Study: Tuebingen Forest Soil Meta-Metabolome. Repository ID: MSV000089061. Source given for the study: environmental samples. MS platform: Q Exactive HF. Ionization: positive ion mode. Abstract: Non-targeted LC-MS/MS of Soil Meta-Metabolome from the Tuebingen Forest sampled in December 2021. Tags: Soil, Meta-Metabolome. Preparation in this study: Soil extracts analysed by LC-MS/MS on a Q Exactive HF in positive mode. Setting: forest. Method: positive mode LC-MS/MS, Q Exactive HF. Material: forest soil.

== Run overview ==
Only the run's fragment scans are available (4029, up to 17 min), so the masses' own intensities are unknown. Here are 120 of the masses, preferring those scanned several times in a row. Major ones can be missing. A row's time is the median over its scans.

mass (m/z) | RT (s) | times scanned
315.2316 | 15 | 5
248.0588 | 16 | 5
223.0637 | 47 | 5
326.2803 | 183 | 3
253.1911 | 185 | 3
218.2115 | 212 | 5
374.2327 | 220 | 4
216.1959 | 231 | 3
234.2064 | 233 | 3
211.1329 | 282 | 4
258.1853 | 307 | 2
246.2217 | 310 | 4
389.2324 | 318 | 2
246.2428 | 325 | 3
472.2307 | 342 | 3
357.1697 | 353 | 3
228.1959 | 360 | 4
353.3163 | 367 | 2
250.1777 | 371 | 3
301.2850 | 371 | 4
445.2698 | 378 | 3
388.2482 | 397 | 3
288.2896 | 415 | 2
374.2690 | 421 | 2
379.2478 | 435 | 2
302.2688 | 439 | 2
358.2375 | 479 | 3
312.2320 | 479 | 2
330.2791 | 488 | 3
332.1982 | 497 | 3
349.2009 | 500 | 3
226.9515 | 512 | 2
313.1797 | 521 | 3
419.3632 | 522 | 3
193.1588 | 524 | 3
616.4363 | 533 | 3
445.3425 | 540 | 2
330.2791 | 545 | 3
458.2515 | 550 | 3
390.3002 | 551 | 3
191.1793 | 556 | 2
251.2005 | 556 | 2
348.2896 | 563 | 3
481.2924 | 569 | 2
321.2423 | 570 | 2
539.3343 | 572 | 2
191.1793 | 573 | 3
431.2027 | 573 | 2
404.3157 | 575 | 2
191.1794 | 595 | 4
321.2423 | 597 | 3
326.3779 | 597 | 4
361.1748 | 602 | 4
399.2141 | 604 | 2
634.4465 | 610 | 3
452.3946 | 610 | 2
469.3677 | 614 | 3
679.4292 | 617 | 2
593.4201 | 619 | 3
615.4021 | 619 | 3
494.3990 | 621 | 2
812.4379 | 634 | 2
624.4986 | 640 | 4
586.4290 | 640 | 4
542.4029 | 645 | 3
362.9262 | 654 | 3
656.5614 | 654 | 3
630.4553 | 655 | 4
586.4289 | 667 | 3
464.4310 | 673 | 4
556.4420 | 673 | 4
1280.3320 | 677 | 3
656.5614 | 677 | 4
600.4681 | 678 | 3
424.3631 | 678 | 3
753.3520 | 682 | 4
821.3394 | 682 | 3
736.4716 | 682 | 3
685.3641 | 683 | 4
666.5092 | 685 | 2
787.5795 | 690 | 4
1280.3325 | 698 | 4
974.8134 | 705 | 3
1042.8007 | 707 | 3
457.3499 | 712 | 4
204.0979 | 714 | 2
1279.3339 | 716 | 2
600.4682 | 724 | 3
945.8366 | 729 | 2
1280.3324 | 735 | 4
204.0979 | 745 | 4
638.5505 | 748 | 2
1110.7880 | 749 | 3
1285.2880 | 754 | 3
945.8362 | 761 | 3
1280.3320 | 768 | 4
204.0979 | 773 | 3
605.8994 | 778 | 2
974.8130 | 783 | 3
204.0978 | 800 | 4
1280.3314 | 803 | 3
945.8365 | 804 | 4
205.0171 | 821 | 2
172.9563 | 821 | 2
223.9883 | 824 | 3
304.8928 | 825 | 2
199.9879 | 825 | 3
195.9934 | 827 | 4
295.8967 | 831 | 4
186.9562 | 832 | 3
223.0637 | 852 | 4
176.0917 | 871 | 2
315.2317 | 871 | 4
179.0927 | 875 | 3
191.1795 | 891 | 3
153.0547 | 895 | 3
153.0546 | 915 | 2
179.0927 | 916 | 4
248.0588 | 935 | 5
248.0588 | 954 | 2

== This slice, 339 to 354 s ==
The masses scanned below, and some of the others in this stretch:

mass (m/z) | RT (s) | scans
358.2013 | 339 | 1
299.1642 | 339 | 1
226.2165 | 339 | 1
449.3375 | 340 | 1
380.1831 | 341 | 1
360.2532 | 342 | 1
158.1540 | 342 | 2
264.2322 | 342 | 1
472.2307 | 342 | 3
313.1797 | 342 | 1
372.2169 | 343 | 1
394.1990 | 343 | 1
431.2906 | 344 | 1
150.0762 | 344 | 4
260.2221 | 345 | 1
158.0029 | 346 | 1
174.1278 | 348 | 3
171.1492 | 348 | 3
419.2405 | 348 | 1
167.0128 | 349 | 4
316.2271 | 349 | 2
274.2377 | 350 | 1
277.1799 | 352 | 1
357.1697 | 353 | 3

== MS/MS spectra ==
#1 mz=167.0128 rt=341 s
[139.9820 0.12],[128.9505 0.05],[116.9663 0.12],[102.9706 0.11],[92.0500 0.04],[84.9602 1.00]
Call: Reads as inorganic or metal-containing ion. This scan alone may not settle the call. (p = 0.78)

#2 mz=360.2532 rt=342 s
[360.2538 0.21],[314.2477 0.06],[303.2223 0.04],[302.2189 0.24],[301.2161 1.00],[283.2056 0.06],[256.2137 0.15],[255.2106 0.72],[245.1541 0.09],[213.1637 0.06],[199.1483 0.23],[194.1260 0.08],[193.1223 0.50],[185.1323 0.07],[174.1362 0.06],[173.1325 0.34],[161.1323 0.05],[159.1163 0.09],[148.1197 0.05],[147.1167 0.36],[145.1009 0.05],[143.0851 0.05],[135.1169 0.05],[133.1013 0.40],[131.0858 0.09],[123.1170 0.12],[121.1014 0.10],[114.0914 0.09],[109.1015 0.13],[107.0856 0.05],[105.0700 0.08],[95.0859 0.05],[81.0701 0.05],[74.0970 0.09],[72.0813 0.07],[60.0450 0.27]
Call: C22H34NO3+; most likely C22H33NO3 as [M+H]+. No structure assigned. (p = 0.97). Class: Prenol lipids.
Assigned peaks: 60.0450: C2H6NO+; 72.0813: C4H10N+; 74.0970: C4H12N+; 81.0701: C6H9+; 95.0859: C7H11+; 105.0700: C8H9+; 107.0856: C8H11+; 109.1015: C8H13+; 114.0914: C6H12NO+; 123.1170: C9H15+; 131.0858: C10H11+; 135.1169: C10H15+; 143.0851: C11H11+; 145.1009: C11H13+; 147.1167: C11H15+; 159.1163: C12H15+; 161.1323: C12H17+; 173.1325: C13H17+; 185.1323: C14H17+; 193.1223: C12H17O2+; 199.1483: C15H19+; 213.1637: C16H21+; 245.1541: C16H21O2+; 255.2106: C19H27+; 283.2056: C20H27O+ loss of C2H7NO2; 301.2161: C20H29O2+ loss of C2H5NO; 314.2477: C21H32NO+ loss of CH2O2; 360.2538: C22H34NO3+ precursor

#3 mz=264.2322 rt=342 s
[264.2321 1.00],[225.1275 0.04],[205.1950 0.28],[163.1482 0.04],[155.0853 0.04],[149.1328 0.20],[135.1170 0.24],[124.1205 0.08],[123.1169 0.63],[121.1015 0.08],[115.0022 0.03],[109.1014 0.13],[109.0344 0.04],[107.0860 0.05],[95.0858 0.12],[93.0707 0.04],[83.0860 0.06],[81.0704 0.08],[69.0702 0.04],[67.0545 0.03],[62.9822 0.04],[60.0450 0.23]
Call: C17H30NO+; most likely C17H29NO as [M+H]+. No structure assigned. (p = 0.84). Class: Prenol lipids.
Possible structures for C17H29NO [M+H]+ (probability): 0.06 CC(=O)NC12CCCC(C)(CCC3C1CC3(C)C)C2; 0.04 CC(=O)NC1CC(C)(C)C2CCC3(C)CCCC12C3; 0.90 other
Assigned peaks: 60.0450: C2H6NO+; 67.0545: C5H7+; 69.0702: C5H9+; 81.0704: C6H9+; 83.0860: C6H11+; 93.0707: C7H9+; 95.0858: C7H11+; 107.0860: C8H11+; 109.1014: C8H13+; 123.1169: C9H15+; 135.1170: C10H15+; 149.1328: C11H17+; 163.1482: C12H19+; 205.1950: C15H25+ loss of C2H5NO; 264.2321: C17H30NO+ precursor

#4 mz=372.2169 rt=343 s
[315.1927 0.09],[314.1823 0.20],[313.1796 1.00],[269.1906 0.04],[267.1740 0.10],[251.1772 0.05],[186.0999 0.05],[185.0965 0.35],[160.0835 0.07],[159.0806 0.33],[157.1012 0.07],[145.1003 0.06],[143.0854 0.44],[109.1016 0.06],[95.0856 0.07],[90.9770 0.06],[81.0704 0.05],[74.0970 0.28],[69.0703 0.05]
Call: The ion is C22H30NO4+. (p = 0.99).
Assigned peaks: 69.0703: C5H9+; 81.0704: C6H9+; 95.0856: C7H11+; 109.1016: C8H13+; 143.0854: C11H11+; 157.1012: C12H13+; 159.0806: C11H11O+; 185.0965: C13H13O+; 269.1906: C19H25O+; 313.1796: C20H25O3+ loss of C2H5NO

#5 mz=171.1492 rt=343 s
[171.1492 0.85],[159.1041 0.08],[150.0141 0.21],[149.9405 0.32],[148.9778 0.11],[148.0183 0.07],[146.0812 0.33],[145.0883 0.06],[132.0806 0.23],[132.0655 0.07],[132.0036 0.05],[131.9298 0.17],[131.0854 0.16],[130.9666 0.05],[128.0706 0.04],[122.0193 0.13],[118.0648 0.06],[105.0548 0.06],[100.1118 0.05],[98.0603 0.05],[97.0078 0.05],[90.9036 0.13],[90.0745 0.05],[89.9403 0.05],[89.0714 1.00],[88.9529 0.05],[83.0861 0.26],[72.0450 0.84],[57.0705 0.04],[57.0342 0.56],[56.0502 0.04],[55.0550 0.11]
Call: C9H19N2O+; most likely C9H18N2O as [M+H]+. No structure assigned. (p = 0.71).
Assigned peaks: 55.0550: C4H7+; 56.0502: C3H6N+; 57.0342: C3H5O+; 57.0705: C4H9+; 72.0450: C3H6NO+ loss of C6H13N; 83.0861: C6H11+ loss of C3H8N2O; 89.0714: C3H9N2O+ loss of C6H10; 98.0603: C5H8NO+ loss of C4H11N; 100.1118: C6H14N+ loss of C3H5NO; 171.1492: C9H19N2O+ precursor

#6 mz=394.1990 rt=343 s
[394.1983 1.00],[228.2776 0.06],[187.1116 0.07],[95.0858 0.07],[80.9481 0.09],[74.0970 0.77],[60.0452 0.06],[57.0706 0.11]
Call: The ion is C22H29NNaO4+. This ion alone may not settle the call. (p = 0.97).
Assigned peaks: 57.0706: C4H9+; 60.0452: C2H6NO+; 74.0970: C4H12N+; 95.0858: C7H11+; 187.1116: C13H15O+; 394.1983: C22H29NNaO4+ precursor

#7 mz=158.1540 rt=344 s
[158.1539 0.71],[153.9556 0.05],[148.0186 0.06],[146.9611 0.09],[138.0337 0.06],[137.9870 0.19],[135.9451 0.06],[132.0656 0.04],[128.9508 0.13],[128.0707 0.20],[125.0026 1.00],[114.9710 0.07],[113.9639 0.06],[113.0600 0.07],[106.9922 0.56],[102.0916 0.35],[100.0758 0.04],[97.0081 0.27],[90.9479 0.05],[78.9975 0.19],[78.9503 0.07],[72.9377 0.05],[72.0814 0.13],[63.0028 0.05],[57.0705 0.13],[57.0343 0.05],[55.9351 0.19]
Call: Tentative composition C9H20NO+. Much of the strong signal is not assigned to this ion.

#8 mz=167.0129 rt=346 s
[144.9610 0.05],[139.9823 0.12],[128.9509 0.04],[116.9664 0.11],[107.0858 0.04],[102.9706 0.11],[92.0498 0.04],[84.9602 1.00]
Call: Reads as inorganic or metal-containing ion. (p = 0.80)

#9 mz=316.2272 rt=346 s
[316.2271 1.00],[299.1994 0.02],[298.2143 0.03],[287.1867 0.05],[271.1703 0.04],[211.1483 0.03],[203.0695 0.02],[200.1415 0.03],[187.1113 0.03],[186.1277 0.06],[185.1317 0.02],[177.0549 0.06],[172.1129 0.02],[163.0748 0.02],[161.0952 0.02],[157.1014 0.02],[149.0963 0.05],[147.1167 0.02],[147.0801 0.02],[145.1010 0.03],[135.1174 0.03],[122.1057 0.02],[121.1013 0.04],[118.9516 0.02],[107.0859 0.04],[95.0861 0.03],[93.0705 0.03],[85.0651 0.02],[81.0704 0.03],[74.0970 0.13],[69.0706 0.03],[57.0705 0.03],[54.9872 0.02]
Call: Tentative composition C20H30NO2+. (p = 0.88).
Assigned peaks: 57.0705: C4H9+; 69.0706: C5H9+; 74.0970: C4H12N+; 81.0704: C6H9+; 85.0651: C5H9O+; 93.0705: C7H9+; 95.0861: C7H11+; 107.0859: C8H11+; 135.1174: C10H15+; 145.1010: C11H13+; 147.0801: C10H11O+; 147.1167: C11H15+; 149.0963: C10H13O+; 157.1014: C12H13+; 163.0748: C10H11O2+; 172.1129: C12H14N+; 186.1277: C13H16N+; 187.1113: C13H15O+; 211.1483: C16H19+; 271.1703: C18H23O2+ loss of C2H7N; 316.2271: C20H30NO2+ precursor

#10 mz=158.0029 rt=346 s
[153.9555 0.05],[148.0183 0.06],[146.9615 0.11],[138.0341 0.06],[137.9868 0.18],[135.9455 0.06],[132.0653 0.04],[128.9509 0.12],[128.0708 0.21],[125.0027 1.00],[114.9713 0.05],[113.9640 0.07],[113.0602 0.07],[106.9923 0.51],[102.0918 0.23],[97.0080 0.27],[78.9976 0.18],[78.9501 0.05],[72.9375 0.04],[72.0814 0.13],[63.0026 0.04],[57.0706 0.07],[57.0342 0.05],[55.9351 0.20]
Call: No confident formula. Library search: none.

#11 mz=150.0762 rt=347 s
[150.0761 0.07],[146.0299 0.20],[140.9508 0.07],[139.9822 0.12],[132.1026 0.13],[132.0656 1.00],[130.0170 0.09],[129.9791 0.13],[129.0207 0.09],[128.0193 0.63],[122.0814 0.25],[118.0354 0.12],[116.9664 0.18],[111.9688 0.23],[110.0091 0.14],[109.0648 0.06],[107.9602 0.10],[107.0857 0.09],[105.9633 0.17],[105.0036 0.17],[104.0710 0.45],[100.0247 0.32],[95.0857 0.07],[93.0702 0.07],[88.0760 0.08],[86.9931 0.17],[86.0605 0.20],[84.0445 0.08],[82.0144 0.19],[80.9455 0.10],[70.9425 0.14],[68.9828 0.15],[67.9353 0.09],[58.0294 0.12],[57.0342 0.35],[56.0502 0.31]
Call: C5H12NO4+; most likely C5H11NO4 as [M+H]+. No structure assigned. Much of the strong signal is not assigned to this ion.

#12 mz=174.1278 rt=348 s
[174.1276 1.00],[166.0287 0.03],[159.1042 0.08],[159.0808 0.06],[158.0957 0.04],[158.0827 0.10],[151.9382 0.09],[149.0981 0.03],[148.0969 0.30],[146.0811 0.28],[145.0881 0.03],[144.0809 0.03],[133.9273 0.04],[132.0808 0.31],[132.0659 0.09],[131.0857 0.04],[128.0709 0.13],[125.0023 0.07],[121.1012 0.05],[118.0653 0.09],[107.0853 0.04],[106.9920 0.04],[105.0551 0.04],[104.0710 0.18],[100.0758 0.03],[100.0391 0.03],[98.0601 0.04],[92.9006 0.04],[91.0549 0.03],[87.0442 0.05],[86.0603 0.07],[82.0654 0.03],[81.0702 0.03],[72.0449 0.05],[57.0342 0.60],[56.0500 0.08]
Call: Tentative composition C12H16N+.

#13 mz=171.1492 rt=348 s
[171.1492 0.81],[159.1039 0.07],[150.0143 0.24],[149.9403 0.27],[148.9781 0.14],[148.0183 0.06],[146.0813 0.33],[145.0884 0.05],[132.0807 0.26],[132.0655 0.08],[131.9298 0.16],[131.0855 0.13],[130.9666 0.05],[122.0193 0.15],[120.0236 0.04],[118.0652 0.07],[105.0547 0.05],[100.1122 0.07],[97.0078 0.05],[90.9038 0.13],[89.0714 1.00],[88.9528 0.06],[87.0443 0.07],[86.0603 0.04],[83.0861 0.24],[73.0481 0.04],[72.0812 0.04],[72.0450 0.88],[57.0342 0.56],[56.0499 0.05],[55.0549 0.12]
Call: C9H19N2O+; most likely C9H18N2O as [M+H]+. No structure assigned. (p = 0.72).
Assigned peaks: 55.0549: C4H7+; 56.0499: C3H6N+; 57.0342: C3H5O+; 72.0450: C3H6NO+ loss of C6H13N; 72.0812: C4H10N+ loss of C5H9NO; 83.0861: C6H11+ loss of C3H8N2O; 86.0603: C4H8NO+ loss of C5H11N; 89.0714: C3H9N2O+ loss of C6H10; 100.1122: C6H14N+ loss of C3H5NO; 171.1492: C9H19N2O+ precursor

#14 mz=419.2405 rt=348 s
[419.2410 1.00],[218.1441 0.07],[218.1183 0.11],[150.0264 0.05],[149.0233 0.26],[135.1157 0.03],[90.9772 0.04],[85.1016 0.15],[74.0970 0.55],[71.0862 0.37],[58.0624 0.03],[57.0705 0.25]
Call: Tentative composition C22H36NaO6+. (p = 0.51).
Assigned peaks: 57.0705: C4H9+; 71.0862: C5H11+; 85.1016: C6H13+; 149.0233: C8H5O3+; 419.2410: C22H36NaO6+ precursor

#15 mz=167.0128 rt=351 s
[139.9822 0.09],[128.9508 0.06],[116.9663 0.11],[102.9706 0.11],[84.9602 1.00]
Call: Reads as inorganic or metal-containing ion. (p = 0.80)

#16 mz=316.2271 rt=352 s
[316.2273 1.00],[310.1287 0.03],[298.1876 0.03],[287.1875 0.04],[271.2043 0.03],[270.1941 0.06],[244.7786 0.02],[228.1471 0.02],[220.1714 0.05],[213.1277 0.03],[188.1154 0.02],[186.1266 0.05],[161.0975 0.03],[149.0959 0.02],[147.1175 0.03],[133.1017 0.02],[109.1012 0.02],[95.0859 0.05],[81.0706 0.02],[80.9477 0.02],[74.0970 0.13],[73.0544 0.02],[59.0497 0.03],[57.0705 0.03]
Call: Tentative composition C20H30NO2+.

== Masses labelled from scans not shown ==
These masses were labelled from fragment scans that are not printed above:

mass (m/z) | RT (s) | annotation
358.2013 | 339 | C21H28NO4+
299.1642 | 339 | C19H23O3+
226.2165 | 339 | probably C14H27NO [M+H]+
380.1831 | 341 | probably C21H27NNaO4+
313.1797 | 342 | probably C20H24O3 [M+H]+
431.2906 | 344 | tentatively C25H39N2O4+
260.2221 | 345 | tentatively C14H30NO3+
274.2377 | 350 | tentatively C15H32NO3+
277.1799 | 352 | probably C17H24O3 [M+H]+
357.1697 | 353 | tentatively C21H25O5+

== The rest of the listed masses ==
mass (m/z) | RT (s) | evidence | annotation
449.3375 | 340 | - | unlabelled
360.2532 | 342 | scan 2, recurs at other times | probably C22H33NO3 [M+H]+ (perhaps background, or a peak's tail)
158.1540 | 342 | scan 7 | tentatively C9H20NO+ (the spectrum may be mixed)
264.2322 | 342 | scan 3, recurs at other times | probably C17H29NO [M+H]+ (perhaps background, or a peak's tail)
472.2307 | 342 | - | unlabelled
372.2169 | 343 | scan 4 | C22H30NO4+
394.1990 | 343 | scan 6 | probably C22H29NNaO4+
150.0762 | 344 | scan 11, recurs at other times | probably C5H11NO4 [M+H]+ (the spectrum may be mixed) (perhaps background, or a peak's tail)
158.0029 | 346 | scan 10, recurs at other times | unlabelled (perhaps background, or a peak's tail)
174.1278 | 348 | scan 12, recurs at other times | tentatively C12H16N+ (perhaps background, or a peak's tail)
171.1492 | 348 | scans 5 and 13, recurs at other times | probably C9H18N2O [M+H]+ (perhaps background, or a peak's tail)
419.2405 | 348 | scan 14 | tentatively C22H36NaO6+
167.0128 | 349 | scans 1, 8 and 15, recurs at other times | probably an inorganic or metal-containing ion (perhaps background, or a peak's tail)
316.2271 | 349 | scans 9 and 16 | tentatively C20H30NO2+